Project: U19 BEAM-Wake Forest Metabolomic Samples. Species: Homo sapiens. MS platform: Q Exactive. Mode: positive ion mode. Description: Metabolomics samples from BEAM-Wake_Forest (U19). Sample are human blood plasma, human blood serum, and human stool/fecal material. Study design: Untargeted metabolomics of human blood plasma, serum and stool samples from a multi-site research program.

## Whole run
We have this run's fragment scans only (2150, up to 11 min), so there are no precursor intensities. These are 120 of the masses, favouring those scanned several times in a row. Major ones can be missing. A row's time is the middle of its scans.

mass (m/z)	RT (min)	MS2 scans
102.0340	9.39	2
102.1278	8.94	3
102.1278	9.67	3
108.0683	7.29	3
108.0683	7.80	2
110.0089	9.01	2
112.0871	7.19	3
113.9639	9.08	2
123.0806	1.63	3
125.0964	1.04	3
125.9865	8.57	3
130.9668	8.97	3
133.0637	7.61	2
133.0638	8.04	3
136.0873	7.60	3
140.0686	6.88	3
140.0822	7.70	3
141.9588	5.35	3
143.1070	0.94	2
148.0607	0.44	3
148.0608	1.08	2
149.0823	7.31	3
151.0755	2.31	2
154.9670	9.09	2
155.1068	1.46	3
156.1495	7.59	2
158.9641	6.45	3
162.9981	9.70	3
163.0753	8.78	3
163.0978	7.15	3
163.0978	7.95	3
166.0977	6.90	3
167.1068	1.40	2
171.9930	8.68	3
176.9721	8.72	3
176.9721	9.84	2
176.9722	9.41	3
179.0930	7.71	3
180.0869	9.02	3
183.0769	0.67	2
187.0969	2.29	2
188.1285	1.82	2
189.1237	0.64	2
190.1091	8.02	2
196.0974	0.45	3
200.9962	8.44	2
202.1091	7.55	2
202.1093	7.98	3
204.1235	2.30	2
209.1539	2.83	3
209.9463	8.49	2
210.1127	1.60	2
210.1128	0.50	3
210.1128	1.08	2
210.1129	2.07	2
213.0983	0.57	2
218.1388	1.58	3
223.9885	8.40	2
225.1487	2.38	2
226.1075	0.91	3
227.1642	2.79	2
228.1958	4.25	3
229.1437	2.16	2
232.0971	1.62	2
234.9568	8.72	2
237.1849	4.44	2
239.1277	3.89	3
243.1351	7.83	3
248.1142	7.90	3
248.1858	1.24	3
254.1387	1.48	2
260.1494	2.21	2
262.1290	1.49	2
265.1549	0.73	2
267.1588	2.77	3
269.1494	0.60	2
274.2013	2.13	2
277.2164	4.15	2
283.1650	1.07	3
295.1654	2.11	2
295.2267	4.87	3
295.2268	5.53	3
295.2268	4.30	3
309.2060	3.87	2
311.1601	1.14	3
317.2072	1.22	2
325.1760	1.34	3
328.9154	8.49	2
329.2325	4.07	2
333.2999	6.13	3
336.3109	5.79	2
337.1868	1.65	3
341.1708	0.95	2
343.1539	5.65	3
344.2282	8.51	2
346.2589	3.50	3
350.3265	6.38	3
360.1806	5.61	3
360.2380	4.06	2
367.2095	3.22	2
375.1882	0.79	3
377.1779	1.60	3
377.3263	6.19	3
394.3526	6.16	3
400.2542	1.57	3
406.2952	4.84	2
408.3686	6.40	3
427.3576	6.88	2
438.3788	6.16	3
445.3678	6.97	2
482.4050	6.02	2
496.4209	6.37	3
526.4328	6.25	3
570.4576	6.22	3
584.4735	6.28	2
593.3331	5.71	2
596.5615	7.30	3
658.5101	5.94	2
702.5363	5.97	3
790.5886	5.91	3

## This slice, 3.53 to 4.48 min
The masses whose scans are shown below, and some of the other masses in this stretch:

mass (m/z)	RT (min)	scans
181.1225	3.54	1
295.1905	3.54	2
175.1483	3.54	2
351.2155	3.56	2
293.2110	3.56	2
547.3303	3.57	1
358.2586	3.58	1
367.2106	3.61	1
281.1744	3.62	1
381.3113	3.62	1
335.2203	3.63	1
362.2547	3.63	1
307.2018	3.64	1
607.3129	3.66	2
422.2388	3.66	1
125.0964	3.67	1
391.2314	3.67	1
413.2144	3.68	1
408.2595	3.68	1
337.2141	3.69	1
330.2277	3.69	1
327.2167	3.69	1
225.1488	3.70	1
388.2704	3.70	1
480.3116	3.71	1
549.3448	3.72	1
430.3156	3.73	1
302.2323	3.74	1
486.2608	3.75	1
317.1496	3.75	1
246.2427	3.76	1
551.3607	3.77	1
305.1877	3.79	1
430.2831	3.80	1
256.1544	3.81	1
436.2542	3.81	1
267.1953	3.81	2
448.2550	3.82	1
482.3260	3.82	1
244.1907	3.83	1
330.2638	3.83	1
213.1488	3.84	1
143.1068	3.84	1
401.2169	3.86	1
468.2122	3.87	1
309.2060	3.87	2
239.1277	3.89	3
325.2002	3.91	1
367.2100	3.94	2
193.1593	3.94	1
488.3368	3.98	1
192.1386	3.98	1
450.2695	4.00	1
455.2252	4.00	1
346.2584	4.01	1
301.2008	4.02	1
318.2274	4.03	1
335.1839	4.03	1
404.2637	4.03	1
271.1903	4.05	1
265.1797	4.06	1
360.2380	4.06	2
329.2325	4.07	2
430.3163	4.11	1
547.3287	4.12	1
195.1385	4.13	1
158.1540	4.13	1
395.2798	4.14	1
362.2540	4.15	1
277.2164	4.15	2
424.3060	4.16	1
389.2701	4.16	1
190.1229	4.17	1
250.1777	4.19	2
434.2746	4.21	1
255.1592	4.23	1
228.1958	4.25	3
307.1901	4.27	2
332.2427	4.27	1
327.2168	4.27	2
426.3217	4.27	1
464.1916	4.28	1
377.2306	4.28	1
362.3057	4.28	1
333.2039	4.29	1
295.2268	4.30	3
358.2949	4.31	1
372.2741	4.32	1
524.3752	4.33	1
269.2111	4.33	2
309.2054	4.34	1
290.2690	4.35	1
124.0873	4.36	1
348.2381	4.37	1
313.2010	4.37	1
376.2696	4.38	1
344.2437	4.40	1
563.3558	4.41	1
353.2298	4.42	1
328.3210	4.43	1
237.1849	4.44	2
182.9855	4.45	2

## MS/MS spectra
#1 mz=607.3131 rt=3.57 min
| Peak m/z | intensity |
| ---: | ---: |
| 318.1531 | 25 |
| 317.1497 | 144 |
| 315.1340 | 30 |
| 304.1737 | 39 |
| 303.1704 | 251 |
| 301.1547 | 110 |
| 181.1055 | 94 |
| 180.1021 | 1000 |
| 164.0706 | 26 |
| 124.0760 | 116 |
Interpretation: Best ion formula, uncertain: C33H43N4O7+. Class: Tetrapyrroles and derivatives.
Peak assignments:
- m/z 124.0760 C7H10NO+
- m/z 180.1021 C10H14NO2+
- m/z 301.1547 C17H21N2O3+
- m/z 303.1704 C17H23N2O3+
- m/z 317.1497 C17H21N2O4+

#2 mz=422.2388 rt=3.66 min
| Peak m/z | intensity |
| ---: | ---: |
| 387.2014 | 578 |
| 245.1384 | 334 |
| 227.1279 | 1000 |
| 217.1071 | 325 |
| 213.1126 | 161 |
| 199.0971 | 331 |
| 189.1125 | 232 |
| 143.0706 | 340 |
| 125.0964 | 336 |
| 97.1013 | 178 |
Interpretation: Best ion formula, uncertain: C19H36NO9+.
Peak assignments:
- m/z 97.1013 C7H13+
- m/z 125.0964 C8H13O+
- m/z 143.0706 C7H11O3+
- m/z 189.1125 C9H17O4+
- m/z 199.0971 C10H15O4+
- m/z 213.1126 C11H17O4+
- m/z 217.1071 C10H17O5+
- m/z 227.1279 C12H19O4+
- m/z 245.1384 C12H21O5+
- m/z 387.2014 C19H31O8+

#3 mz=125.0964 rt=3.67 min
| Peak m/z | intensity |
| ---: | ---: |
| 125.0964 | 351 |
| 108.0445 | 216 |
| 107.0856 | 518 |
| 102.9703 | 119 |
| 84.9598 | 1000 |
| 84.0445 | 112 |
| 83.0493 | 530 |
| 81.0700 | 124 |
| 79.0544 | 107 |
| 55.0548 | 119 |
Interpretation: Ion C8H13O+, likely [M+H]+ of C8H12O; structure open.

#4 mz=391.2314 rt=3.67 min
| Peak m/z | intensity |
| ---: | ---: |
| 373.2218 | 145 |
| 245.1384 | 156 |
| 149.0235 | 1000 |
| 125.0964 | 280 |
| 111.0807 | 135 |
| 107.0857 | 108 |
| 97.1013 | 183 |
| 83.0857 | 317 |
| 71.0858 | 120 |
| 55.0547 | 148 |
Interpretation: Best ion formula, uncertain: C19H35O8+.
Peak assignments:
- m/z 55.0547 C4H7+
- m/z 71.0858 C5H11+
- m/z 83.0857 C6H11+
- m/z 97.1013 C7H13+
- m/z 107.0857 C8H11+
- m/z 111.0807 C7H11O+
- m/z 125.0964 C8H13O+
- m/z 149.0235 C8H5O3+
- m/z 245.1384 C12H21O5+
- m/z 373.2218 C19H33O7+

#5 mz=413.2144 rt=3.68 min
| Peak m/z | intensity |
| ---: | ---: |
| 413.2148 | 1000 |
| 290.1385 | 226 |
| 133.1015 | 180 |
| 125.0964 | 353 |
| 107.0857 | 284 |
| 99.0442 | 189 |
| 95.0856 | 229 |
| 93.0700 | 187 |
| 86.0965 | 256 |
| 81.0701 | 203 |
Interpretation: By mass alone: 133.1015 C10H13+, 125.0964 C8H13O+, 107.0857 C8H11+, 99.0442 C5H7O2+, 95.0856 C7H11+, 93.0700 C7H9+, 86.0965 C5H12N+, 81.0701 C6H9+. Often a marker: 86.0965 (leucine or isoleucine immonium); isomers are possible. Formula: undetermined. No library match.

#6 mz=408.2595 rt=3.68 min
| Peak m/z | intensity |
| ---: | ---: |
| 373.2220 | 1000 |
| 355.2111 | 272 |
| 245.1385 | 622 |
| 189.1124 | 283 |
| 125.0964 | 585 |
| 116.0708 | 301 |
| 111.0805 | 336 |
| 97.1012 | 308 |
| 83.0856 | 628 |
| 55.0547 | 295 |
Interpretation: The ion is C19H38NO8+.
Peak assignments:
- m/z 55.0547 C4H7+
- m/z 83.0856 C6H11+
- m/z 97.1012 C7H13+
- m/z 111.0805 C7H11O+
- m/z 125.0964 C8H13O+
- m/z 189.1124 C9H17O4+
- m/z 245.1385 C12H21O5+
- m/z 355.2111 C19H31O6+
- m/z 373.2220 C19H33O7+

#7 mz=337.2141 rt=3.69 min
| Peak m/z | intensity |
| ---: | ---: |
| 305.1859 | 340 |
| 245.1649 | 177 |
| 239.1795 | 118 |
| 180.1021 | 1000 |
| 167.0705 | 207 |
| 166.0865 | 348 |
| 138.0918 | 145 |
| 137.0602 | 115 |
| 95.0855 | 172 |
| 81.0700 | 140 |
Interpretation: By mass alone: 138.0918 C8H12NO+, 137.0602 C8H9O2+, 95.0855 C7H11+, 81.0700 C6H9+. Formula: undetermined. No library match.

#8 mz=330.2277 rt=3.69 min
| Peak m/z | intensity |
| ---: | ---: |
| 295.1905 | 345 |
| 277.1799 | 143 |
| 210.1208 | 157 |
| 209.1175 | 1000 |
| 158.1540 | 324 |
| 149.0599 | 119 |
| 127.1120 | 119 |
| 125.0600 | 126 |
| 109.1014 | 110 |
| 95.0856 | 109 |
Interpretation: The ion is C17H32NO5+.
Peak assignments:
- m/z 95.0856 C7H11+
- m/z 109.1014 C8H13+
- m/z 125.0600 C7H9O2+
- m/z 127.1120 C8H15O+
- m/z 149.0599 C9H9O2+
- m/z 158.1540 C9H20NO+
- m/z 277.1799 C17H25O3+
- m/z 295.1905 C17H27O4+

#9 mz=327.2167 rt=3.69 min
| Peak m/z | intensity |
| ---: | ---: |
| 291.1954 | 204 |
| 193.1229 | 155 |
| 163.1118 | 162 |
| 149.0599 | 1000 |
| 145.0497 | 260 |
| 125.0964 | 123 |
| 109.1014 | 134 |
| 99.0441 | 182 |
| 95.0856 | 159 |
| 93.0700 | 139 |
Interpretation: Best ion formula, uncertain: C18H31O5+.
Peak assignments:
- m/z 93.0700 C7H9+
- m/z 95.0856 C7H11+
- m/z 99.0441 C5H7O2+
- m/z 109.1014 C8H13+
- m/z 125.0964 C8H13O+
- m/z 145.0497 C6H9O4+
- m/z 149.0599 C9H9O2+
- m/z 163.1118 C11H15O+
- m/z 193.1229 C12H17O2+
- m/z 291.1954 C18H27O3+

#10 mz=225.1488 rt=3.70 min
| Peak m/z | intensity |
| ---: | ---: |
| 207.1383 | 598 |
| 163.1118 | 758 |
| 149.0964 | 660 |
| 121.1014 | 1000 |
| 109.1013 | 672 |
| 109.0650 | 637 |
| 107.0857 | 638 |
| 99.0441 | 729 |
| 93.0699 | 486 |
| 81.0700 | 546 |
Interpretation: Ion C13H21O3+, likely [M+H]+ of C13H20O3; structure open.
Peak assignments:
- m/z 81.0700 C6H9+
- m/z 93.0699 C7H9+
- m/z 99.0441 C5H7O2+
- m/z 107.0857 C8H11+
- m/z 109.0650 C7H9O+
- m/z 109.1013 C8H13+
- m/z 121.1014 C9H13+
- m/z 149.0964 C10H13O+
- m/z 163.1118 C11H15O+
- m/z 207.1383 C13H19O2+

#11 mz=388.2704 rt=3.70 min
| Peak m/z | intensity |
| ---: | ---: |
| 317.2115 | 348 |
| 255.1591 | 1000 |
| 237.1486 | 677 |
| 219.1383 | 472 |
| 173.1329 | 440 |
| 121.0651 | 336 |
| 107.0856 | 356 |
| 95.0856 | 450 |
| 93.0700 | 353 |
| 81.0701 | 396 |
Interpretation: By mass alone: 173.1329 C13H17+, 121.0651 C8H9O+, 107.0856 C8H11+, 95.0856 C7H11+, 93.0700 C7H9+, 81.0701 C6H9+. Tentative formulas, best first: C20H38NO6+ 0.17. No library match.

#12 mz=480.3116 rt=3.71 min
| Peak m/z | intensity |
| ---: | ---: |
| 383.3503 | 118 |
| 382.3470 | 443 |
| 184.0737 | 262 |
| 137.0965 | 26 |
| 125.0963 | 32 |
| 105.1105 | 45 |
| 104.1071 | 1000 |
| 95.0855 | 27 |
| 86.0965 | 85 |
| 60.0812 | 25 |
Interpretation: By mass alone: 104.1071 C5H14NO+, 86.0965 C5H12N+. Often a marker: 104.1071 (choline); isomers are possible. Formula: undetermined. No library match.

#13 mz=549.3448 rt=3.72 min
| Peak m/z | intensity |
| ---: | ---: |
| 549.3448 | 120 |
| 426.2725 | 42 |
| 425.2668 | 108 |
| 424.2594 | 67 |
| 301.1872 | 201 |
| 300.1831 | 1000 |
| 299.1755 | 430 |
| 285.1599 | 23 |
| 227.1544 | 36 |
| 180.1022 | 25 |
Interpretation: Best ion formula, uncertain: C32H45N4O4+. This scan alone may not settle the call.
Peak assignments:
- m/z 299.1755 C18H23N2O2+
- m/z 300.1831 C18H24N2O2+•
- m/z 424.2594 C25H34N3O3+
- m/z 425.2668 C25H35N3O3+•
- m/z 549.3448 C32H45N4O4+ precursor

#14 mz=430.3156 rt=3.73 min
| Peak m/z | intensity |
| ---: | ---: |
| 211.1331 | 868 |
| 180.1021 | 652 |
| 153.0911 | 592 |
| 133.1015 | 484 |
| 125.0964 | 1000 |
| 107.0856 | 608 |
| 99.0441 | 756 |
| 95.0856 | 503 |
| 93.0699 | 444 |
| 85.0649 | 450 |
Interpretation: Best ion formula, uncertain: C23H44NO6+.
Peak assignments:
- m/z 85.0649 C5H9O+
- m/z 93.0699 C7H9+
- m/z 95.0856 C7H11+
- m/z 99.0441 C5H7O2+
- m/z 107.0856 C8H11+
- m/z 125.0964 C8H13O+
- m/z 133.1015 C10H13+
- m/z 153.0911 C9H13O2+
- m/z 180.1021 C10H14NO2+
- m/z 211.1331 C12H19O3+

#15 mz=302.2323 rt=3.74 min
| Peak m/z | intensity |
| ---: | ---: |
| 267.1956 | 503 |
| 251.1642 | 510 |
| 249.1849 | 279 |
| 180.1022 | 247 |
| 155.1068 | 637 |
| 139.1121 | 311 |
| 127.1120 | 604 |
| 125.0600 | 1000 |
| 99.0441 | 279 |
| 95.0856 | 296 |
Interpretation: Ion C16H32NO4+, likely [M+NH4]+ of C16H28O4; structure open.
Peak assignments:
- m/z 95.0856 C7H11+
- m/z 99.0441 C5H7O2+
- m/z 125.0600 C7H9O2+
- m/z 127.1120 C8H15O+
- m/z 139.1121 C9H15O+
- m/z 155.1068 C9H15O2+
- m/z 249.1849 C16H25O2+
- m/z 267.1956 C16H27O3+

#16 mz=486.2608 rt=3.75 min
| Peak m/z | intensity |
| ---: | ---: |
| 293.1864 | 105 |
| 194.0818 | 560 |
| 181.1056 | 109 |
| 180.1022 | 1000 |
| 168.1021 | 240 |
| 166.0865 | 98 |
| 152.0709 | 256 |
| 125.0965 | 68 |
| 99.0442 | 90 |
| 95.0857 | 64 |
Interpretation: Ion C26H36N3O6+, likely [M+H]+ of C26H35N3O6; structure open.
Peak assignments:
- m/z 95.0857 C7H11+
- m/z 99.0442 C5H7O2+
- m/z 125.0965 C8H13O+
- m/z 152.0709 C8H10NO2+
- m/z 166.0865 C9H12NO2+
- m/z 168.1021 C9H14NO2+
- m/z 180.1022 C10H14NO2+
- m/z 194.0818 C10H12NO3+
- m/z 293.1864 C16H25N2O3+
Ranked candidates for C26H35N3O6 [M+H]+:
- CCC1C(=O)NC(Cc2[nH]c(Cc3[nH]c(C=O)c(C)c3CCC(=O)O)c(CCC(=O)O)c2C)C1C (in silico) 0.12
- not listed 0.88

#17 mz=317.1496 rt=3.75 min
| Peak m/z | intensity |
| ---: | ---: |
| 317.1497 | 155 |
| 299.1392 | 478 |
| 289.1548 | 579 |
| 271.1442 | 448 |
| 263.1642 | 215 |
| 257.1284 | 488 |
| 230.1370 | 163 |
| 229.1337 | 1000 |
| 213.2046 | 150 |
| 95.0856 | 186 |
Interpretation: Ion C17H21N2O4+, likely [M+H]+ of C17H20N2O4; structure open. This scan alone may not settle the call.
Peak assignments:
- m/z 95.0856 C7H11+
- m/z 229.1337 C14H17N2O+
- m/z 257.1284 C15H17N2O2+
- m/z 271.1442 C16H19N2O2+
- m/z 289.1548 C16H21N2O3+
- m/z 299.1392 C17H19N2O3+
- m/z 317.1497 C17H21N2O4+ precursor

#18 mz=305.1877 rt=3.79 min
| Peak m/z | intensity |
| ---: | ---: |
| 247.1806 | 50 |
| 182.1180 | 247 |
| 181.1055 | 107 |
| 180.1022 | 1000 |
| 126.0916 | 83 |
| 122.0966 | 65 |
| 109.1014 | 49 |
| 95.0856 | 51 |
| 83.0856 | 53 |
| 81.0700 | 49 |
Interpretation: By mass alone: 126.0916 C7H12NO+, 122.0966 C8H12N+, 95.0856 C7H11+, 83.0856 C6H11+. Formula: undetermined. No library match.

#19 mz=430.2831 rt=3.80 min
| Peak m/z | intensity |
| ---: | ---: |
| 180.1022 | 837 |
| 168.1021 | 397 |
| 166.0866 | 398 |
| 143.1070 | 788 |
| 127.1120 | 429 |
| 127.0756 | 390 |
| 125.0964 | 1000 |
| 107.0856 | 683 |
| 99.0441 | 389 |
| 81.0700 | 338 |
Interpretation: By mass alone: 166.0866 C9H12NO2+, 143.1070 C8H15O2+, 127.1120 C8H15O+, 127.0756 C7H11O2+, 125.0964 C8H13O+, 107.0856 C8H11+, 99.0441 C5H7O2+, 81.0700 C6H9+. Formula: undetermined. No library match.

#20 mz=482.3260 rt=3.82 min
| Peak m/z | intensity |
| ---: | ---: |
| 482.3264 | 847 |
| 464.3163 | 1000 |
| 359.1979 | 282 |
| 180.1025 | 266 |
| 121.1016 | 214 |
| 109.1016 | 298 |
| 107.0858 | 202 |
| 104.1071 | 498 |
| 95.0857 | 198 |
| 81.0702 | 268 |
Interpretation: Formula only (level 4): ion C30H44NO4+; adduct uncertain.
Peak assignments:
- m/z 81.0702 C6H9+
- m/z 95.0857 C7H11+
- m/z 104.1071 C5H14NO+
- m/z 107.0858 C8H11+
- m/z 109.1016 C8H13+
- m/z 121.1016 C9H13+
- m/z 180.1025 C10H14NO2+
- m/z 464.3163 C30H42NO3+
- m/z 482.3264 C30H44NO4+ precursor

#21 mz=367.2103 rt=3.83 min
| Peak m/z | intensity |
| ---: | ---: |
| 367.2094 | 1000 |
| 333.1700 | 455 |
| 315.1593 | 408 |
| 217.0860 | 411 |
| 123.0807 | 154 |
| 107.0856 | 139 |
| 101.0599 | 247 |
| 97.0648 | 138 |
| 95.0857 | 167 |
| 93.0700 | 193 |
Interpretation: By mass alone: 123.0807 C8H11O+, 107.0856 C8H11+, 101.0599 C5H9O2+, 97.0648 C6H9O+, 95.0857 C7H11+, 93.0700 C7H9+. Formula: undetermined. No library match.

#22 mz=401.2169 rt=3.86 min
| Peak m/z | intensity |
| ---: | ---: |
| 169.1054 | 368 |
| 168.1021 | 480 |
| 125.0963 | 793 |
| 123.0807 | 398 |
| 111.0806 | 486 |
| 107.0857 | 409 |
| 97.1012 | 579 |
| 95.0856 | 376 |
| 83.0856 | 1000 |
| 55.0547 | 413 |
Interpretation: The ion is C20H33O8+. Another ion of the same compound would help confirm this.
Peak assignments:
- m/z 55.0547 C4H7+
- m/z 83.0856 C6H11+
- m/z 95.0856 C7H11+
- m/z 97.1012 C7H13+
- m/z 107.0857 C8H11+
- m/z 111.0806 C7H11O+
- m/z 123.0807 C8H11O+
- m/z 125.0963 C8H13O+

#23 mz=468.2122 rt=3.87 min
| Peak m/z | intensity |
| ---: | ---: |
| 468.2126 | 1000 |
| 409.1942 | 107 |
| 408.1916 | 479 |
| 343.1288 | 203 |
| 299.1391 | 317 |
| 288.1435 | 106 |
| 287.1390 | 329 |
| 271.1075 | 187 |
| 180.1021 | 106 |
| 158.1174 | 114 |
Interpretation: Ion C25H30N3O6+, likely [M+H]+ of C25H29N3O6; structure open. Class: Tetrapyrroles and derivatives.
Peak assignments:
- m/z 158.1174 C8H16NO2+
- m/z 180.1021 C10H14NO2+
- m/z 271.1075 C15H15N2O3+
- m/z 287.1390 C16H19N2O3+
- m/z 299.1391 C17H19N2O3+
- m/z 343.1288 C18H19N2O5+
- m/z 408.1916 C23H26N3O4+
- m/z 468.2126 C25H30N3O6+ precursor

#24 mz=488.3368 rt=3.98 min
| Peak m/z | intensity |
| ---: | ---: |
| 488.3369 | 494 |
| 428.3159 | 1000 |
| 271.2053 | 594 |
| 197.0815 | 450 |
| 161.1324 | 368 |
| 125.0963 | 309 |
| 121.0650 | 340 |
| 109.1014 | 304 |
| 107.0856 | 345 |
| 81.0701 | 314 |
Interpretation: Best ion formula, uncertain: C29H46NO5+.
Peak assignments:
- m/z 81.0701 C6H9+
- m/z 107.0856 C8H11+
- m/z 109.1014 C8H13+
- m/z 121.0650 C8H9O+
- m/z 125.0963 C8H13O+
- m/z 161.1324 C12H17+
- m/z 197.0815 C10H13O4+
- m/z 271.2053 C19H27O+
- m/z 428.3159 C27H42NO3+
- m/z 488.3369 C29H46NO5+ precursor

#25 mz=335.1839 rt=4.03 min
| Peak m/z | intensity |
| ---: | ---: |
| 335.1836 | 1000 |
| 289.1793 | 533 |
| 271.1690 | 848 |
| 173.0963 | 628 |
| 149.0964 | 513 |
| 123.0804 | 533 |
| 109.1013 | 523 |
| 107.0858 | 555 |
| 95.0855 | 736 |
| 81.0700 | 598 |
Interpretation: Formula only (level 4): C19H26O5, [M+H]+.
Peak assignments:
- m/z 81.0700 C6H9+
- m/z 95.0855 C7H11+
- m/z 107.0858 C8H11+
- m/z 109.1013 C8H13+
- m/z 123.0804 C8H11O+
- m/z 149.0964 C10H13O+
- m/z 173.0963 C12H13O+
- m/z 271.1690 C18H23O2+
- m/z 289.1793 C18H25O3+
- m/z 335.1836 C19H27O5+ precursor

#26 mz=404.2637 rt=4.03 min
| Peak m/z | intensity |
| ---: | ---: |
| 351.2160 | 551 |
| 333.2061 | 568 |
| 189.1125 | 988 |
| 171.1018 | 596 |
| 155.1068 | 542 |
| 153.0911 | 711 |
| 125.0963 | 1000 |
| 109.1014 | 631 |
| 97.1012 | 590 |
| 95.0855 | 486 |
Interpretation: Ion C20H38NO7+, likely [M+NH4]+ of C20H34O7; structure open.
Peak assignments:
- m/z 95.0855 C7H11+
- m/z 97.1012 C7H13+
- m/z 109.1014 C8H13+
- m/z 125.0963 C8H13O+
- m/z 153.0911 C9H13O2+
- m/z 155.1068 C9H15O2+
- m/z 171.1018 C9H15O3+
- m/z 189.1125 C9H17O4+
- m/z 333.2061 C20H29O4+
- m/z 351.2160 C20H31O5+

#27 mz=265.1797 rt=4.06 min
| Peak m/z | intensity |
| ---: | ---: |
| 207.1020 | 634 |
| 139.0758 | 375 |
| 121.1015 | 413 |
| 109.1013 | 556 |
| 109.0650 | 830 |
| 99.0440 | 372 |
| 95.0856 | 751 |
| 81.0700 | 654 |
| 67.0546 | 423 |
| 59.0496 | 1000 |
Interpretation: The ion is C16H25O3+.
Peak assignments:
- m/z 59.0496 C3H7O+
- m/z 67.0546 C5H7+
- m/z 81.0700 C6H9+
- m/z 95.0856 C7H11+
- m/z 99.0440 C5H7O2+
- m/z 109.0650 C7H9O+
- m/z 109.1013 C8H13+
- m/z 121.1015 C9H13+
- m/z 139.0758 C8H11O2+
- m/z 207.1020 C12H15O3+

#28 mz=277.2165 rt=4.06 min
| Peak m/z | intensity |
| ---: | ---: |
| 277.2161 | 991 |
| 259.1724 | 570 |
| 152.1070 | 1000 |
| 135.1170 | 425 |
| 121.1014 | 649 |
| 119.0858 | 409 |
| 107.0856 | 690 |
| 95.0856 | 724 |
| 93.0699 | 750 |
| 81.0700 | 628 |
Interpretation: The ion is C18H29O2+.
Peak assignments:
- m/z 81.0700 C6H9+
- m/z 93.0699 C7H9+
- m/z 95.0856 C7H11+
- m/z 107.0856 C8H11+
- m/z 119.0858 C9H11+
- m/z 121.1014 C9H13+
- m/z 135.1170 C10H15+
- m/z 277.2161 C18H29O2+ precursor

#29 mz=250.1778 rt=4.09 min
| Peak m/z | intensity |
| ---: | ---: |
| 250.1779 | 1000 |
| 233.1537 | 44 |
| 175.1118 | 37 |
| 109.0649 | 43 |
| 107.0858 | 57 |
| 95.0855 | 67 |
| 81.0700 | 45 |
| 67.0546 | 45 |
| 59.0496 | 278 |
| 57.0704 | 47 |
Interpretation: Tentatively 13-aminotridec-8-enoic acid, NCCCCC=CCCCCCCC(=O)O or a related isomer (C13H25NO2, [M+Na]+). Class: Fatty Acyls. Another ion of the same compound would help confirm this.
Peak assignments:
- m/z 57.0704 C4H9+
- m/z 59.0496 C3H7O+
- m/z 67.0546 C5H7+
- m/z 81.0700 C6H9+
- m/z 95.0855 C7H11+
- m/z 107.0858 C8H11+
- m/z 109.0649 C7H9O+
- m/z 250.1779 C13H25NNaO2+ precursor

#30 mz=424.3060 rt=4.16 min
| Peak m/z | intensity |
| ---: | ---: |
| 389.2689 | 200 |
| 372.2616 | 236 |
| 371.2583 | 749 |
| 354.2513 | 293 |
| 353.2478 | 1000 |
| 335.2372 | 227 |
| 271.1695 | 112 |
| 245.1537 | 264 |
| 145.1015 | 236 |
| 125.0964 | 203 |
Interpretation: Likely 7-Ketodeoxycholic acid, CC(CCC(=O)O)C1CCC2C3C(=O)CC4CC(O)CCC4(C)C3CC(O)C12C or a close isomer (C24H38O5, [M+NH4]+). Class: Steroids and steroid derivatives.
Peak assignments:
- m/z 125.0964 C8H13O+
- m/z 145.1015 C11H13+
- m/z 335.2372 C24H31O+
- m/z 353.2478 C24H33O2+
- m/z 371.2583 C24H35O3+
- m/z 389.2689 C24H37O4+
Ranked candidates for C24H38O5 [M+NH4]+:
- 7-Ketodeoxycholic acid, CC(CCC(=O)O)C1CCC2C3C(=O)CC4CC(O)CCC4(C)C3CC(O)C12C 0.50
- not listed 0.50

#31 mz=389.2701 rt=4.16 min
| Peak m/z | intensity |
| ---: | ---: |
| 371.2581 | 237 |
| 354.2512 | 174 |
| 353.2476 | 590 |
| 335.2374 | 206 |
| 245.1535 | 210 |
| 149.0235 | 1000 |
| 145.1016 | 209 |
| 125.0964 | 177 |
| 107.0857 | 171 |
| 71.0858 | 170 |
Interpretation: Elutes with scan 30, and the two masses fit one molecule, C24H38O5, as [M+NH4]+ there and [M+H-H2O]+ here. That would make the ion C24H37O4+.
Peak assignments:
- m/z 71.0858 C5H11+
- m/z 107.0857 C8H11+
- m/z 125.0964 C8H13O+
- m/z 145.1016 C11H13+
- m/z 149.0235 C8H5O3+
- m/z 245.1535 C16H21O2+
- m/z 335.2374 C24H31O+
- m/z 353.2476 C24H33O2+
- m/z 371.2581 C24H35O3+
Ranked candidates:
- 9(11),(5beta)-Cholenic acid-3alpha-ol-12-one, CC(CCC(=O)O)C1CCC2C3CCC4CC(O)CCC4(C)C3=CC(=O)C12C as [M+H]+ 0.12
- 3-alpha-7-beta-12-keto, CC(CCC(=O)O)C1CCC2C3C(O)CC4CC(O)CCC4(C)C3CC(=O)C12C as [M+H-H2O]+ 0.08
- 3alpha-Hydroxy-15-oxo-5beta-chol-8-en-24-oic Acid, CC(CCC(=O)O)C1CC(=O)C2C3=C(CCC21C)C1(C)CCC(O)CC1CC3 as [M+H]+ 0.04
- not listed 0.76

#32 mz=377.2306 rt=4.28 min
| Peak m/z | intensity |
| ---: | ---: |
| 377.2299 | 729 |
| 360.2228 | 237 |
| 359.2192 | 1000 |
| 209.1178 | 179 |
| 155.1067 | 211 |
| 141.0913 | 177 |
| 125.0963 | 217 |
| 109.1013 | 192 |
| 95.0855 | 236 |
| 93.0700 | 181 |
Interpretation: By mass alone: 155.1067 C9H15O2+, 141.0913 C8H13O2+, 125.0963 C8H13O+, 109.1013 C8H13+, 95.0855 C7H11+, 93.0700 C7H9+. Tentative formulas, best first: C20H34NaO5+ 0.30. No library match.

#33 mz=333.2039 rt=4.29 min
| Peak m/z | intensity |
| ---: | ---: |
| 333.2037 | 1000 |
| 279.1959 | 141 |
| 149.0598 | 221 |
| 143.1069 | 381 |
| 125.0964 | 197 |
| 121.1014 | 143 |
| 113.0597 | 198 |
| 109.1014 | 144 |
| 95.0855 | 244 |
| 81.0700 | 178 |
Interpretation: The ion is C18H30NaO4+. Another ion of the same compound would help confirm this.
Peak assignments:
- m/z 81.0700 C6H9+
- m/z 95.0855 C7H11+
- m/z 109.1014 C8H13+
- m/z 113.0597 C6H9O2+
- m/z 121.1014 C9H13+
- m/z 125.0964 C8H13O+
- m/z 143.1069 C8H15O2+
- m/z 149.0598 C9H9O2+
- m/z 279.1959 C17H27O3+
- m/z 333.2037 C18H30NaO4+ precursor

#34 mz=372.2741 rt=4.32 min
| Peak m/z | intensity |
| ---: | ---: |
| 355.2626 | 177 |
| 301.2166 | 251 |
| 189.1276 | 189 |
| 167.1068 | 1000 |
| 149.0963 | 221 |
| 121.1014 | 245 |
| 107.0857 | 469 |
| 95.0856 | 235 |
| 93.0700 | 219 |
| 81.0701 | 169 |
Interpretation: Ion C20H38NO5+, likely [M+NH4]+ of C20H34O5; structure open.
Peak assignments:
- m/z 81.0701 C6H9+
- m/z 93.0700 C7H9+
- m/z 95.0856 C7H11+
- m/z 107.0857 C8H11+
- m/z 121.1014 C9H13+
- m/z 149.0963 C10H13O+
- m/z 167.1068 C10H15O2+
- m/z 189.1276 C13H17O+
- m/z 301.2166 C20H29O2+

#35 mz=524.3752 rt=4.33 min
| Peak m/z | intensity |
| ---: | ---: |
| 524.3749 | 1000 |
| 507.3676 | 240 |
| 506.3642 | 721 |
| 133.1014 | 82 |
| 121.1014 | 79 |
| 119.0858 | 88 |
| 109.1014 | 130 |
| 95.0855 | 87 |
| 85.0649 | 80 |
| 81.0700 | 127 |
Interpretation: Best ion formula, uncertain: C33H50NO4+. This scan alone may not settle the call.
Peak assignments:
- m/z 81.0700 C6H9+
- m/z 85.0649 C5H9O+
- m/z 95.0855 C7H11+
- m/z 109.1014 C8H13+
- m/z 119.0858 C9H11+
- m/z 121.1014 C9H13+
- m/z 133.1014 C10H13+
- m/z 506.3642 C33H48NO3+
- m/z 524.3749 C33H50NO4+ precursor

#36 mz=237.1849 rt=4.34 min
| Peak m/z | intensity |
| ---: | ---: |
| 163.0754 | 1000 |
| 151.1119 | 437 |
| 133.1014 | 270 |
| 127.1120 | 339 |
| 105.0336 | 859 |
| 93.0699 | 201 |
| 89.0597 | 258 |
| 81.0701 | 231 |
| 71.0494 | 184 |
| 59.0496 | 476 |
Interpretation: Ion C15H25O2+, likely [M+H]+ of C15H24O2; structure open.
Peak assignments:
- m/z 59.0496 C3H7O+
- m/z 71.0494 C4H7O+
- m/z 81.0701 C6H9+
- m/z 93.0699 C7H9+
- m/z 105.0336 C7H5O+
- m/z 127.1120 C8H15O+
- m/z 133.1014 C10H13+
- m/z 151.1119 C10H15O+

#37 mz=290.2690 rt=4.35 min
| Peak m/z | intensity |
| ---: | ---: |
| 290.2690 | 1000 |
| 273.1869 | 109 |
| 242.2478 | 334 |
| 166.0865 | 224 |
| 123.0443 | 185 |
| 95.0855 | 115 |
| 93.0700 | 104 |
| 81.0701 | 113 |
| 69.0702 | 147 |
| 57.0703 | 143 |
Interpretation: The ion is C16H36NO3+. This scan alone may not settle the call.
Peak assignments:
- m/z 57.0703 C4H9+
- m/z 69.0702 C5H9+
- m/z 81.0701 C6H9+
- m/z 93.0700 C7H9+
- m/z 95.0855 C7H11+
- m/z 242.2478 C15H32NO+
- m/z 290.2690 C16H36NO3+ precursor

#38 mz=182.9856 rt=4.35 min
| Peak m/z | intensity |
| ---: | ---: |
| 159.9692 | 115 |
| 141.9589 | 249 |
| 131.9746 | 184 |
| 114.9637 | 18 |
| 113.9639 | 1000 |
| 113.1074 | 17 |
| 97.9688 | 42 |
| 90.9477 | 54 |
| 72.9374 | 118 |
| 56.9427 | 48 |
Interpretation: Reads as inorganic or metal-containing ion.

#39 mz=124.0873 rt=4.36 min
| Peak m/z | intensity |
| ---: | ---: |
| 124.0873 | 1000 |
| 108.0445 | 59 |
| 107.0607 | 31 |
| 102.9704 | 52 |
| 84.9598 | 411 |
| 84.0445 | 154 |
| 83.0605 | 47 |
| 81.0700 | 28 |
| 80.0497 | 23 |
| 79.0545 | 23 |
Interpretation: Best ion formula, uncertain: C6H10N3+. This spectrum alone may not be enough to confirm it.

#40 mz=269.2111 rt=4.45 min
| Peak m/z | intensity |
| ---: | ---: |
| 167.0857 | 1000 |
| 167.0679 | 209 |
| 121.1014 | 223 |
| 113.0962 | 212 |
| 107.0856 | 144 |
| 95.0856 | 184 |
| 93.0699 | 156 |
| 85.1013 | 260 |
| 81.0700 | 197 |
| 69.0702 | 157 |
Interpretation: The ion is C16H29O3+.
Peak assignments:
- m/z 69.0702 C5H9+
- m/z 81.0700 C6H9+
- m/z 85.1013 C6H13+
- m/z 93.0699 C7H9+
- m/z 95.0856 C7H11+
- m/z 107.0856 C8H11+
- m/z 113.0962 C7H13O+
- m/z 121.1014 C9H13+

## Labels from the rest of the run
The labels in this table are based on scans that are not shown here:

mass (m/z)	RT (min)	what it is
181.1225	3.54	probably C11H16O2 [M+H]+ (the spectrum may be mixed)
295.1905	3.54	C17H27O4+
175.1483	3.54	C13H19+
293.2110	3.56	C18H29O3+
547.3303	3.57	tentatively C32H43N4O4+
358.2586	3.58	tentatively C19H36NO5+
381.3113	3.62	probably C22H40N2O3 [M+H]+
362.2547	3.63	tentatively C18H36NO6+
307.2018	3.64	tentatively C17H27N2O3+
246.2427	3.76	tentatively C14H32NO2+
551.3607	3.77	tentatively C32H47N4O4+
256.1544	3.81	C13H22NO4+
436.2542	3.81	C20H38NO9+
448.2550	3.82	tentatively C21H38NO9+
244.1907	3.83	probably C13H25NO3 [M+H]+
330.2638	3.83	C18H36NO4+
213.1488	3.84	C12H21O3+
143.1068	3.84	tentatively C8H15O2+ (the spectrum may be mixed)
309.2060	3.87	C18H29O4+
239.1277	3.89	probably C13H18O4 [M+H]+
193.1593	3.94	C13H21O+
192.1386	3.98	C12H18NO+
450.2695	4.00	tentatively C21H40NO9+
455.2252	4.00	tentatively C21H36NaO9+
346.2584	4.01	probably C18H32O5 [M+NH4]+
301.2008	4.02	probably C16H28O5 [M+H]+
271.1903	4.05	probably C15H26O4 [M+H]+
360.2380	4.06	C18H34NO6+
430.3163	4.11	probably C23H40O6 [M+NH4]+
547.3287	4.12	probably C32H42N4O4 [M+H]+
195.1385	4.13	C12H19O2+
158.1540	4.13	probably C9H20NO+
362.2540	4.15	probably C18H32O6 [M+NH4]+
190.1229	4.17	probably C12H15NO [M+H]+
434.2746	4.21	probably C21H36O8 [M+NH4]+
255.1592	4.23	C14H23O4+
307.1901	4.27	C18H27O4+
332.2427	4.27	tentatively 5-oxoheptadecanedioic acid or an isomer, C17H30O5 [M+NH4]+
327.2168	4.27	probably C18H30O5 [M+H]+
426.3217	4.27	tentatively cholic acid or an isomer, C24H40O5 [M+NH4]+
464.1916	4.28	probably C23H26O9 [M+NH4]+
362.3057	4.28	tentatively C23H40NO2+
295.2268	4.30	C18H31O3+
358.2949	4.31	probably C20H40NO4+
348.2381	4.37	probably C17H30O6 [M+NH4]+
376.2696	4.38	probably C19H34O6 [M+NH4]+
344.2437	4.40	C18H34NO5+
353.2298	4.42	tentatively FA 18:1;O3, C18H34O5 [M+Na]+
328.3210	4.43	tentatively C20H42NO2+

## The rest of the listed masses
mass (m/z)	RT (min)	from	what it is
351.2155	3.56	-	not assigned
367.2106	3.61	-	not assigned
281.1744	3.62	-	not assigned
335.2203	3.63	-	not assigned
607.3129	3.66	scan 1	tentatively C33H43N4O7+
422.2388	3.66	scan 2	tentatively C19H36NO9+
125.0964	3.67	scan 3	probably C8H12O [M+H]+
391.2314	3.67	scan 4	tentatively C19H35O8+
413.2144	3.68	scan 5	not assigned
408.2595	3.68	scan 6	C19H38NO8+
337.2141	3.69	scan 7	not assigned
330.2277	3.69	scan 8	C17H32NO5+
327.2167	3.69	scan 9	tentatively C18H31O5+
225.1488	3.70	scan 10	probably C13H20O3 [M+H]+
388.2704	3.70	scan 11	not assigned
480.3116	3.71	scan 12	not assigned
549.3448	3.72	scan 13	tentatively C32H45N4O4+
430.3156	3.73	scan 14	tentatively C23H44NO6+
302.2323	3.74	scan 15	probably C16H28O4 [M+NH4]+
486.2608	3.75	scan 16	probably C26H35N3O6 [M+H]+
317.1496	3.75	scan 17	probably C17H20N2O4 [M+H]+
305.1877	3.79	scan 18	not assigned
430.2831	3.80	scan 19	not assigned
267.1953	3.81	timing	probably [M+H-H2O]+ of the molecule that gives 302.2323 (C16H28O4)
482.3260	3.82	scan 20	C30H44NO4+
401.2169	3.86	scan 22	probably C20H33O8+
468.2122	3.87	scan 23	probably C25H29N3O6 [M+H]+
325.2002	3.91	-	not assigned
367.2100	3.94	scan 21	not assigned
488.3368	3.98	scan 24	tentatively C29H46NO5+
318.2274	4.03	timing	probably [M+NH4]+ of the molecule that gives 301.2008 (C16H28O5)
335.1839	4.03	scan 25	probably C19H26O5 [M+H]+
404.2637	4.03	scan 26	probably C20H34O7 [M+NH4]+
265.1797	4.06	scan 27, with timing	probably [M+H-2H2O]+ of the molecule that gives 301.2008 (C16H28O5)
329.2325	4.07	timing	probably [M+H]+ of the molecule that gives 346.2584 (C18H32O5)
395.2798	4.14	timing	probably [M+H-H2O]+ of the molecule that gives 430.3163 (C23H40O6)
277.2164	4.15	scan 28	C18H29O2+
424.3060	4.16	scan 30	likely 7-Ketodeoxycholic acid or an isomer, C24H38O5 [M+NH4]+
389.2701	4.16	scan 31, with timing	probably [M+H-H2O]+ of the molecule that gives 424.3060 (likely 7-Ketodeoxycholic acid or an isomer)
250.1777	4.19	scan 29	tentatively 13-aminotridec-8-enoic acid or an isomer, C13H25NO2 [M+Na]+
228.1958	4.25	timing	probably [M+H]+ of the molecule that gives 250.1777 (tentatively 13-aminotridec-8-enoic acid or an isomer)
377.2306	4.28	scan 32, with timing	probably [M+Na]+ of the molecule that gives 372.2741 (C20H34O5)
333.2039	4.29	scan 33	probably C18H30NaO4+
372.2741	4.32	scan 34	probably C20H34O5 [M+NH4]+
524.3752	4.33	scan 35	tentatively C33H50NO4+
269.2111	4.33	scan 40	C16H29O3+
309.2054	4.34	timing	probably [M+H-H2O]+ of the molecule that gives 327.2168 (C18H30O5)
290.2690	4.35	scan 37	probably C16H36NO3+
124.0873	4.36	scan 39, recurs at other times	tentatively C6H10N3+ (perhaps background, or a peak's tail)
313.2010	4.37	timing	probably [M+H-H2O]+ of the molecule that gives 348.2381 (C17H30O6)
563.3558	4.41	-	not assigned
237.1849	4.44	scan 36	probably C15H24O2 [M+H]+
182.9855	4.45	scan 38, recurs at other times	probably an inorganic or metal-containing ion (perhaps background, or a peak's tail)

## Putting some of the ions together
- At 3.74 min, 2 masses probably come from one molecule, C16H28O4: 302.2323 [M+NH4]+ and 267.1953 [M+H-H2O]+.
- At 4.01 min, 2 masses probably come from one molecule, C18H32O5: 346.2584 [M+NH4]+ and 329.2325 [M+H]+.
- At 4.02 min, 3 masses probably come from one molecule, C16H28O5: 301.2008 [M+H]+, 318.2274 [M+NH4]+ and 265.1797 [M+H-2H2O]+.
- At 4.11 min, 2 masses probably come from one molecule, C23H40O6: 430.3163 [M+NH4]+ and 395.2798 [M+H-H2O]+.
- At 4.16 min, 2 masses probably come from one molecule, likely 7-Ketodeoxycholic acid or an isomer (C24H38O5): 424.3060 [M+NH4]+ and 389.2701 [M+H-H2O]+.
- At 4.19 min, 2 masses probably come from one molecule, tentatively 13-aminotridec-8-enoic acid or an isomer (C13H25NO2): 250.1777 [M+Na]+ and 228.1958 [M+H]+.
- At 4.27 min, 2 masses probably come from one molecule, C18H30O5: 327.2168 [M+H]+ and 309.2054 [M+H-H2O]+.
- At 4.32 min, 2 masses probably come from one molecule, C20H34O5: 372.2741 [M+NH4]+ and 377.2306 [M+Na]+.
- At 4.37 min, 2 masses probably come from one molecule, C17H30O6: 348.2381 [M+NH4]+ and 313.2010 [M+H-H2O]+.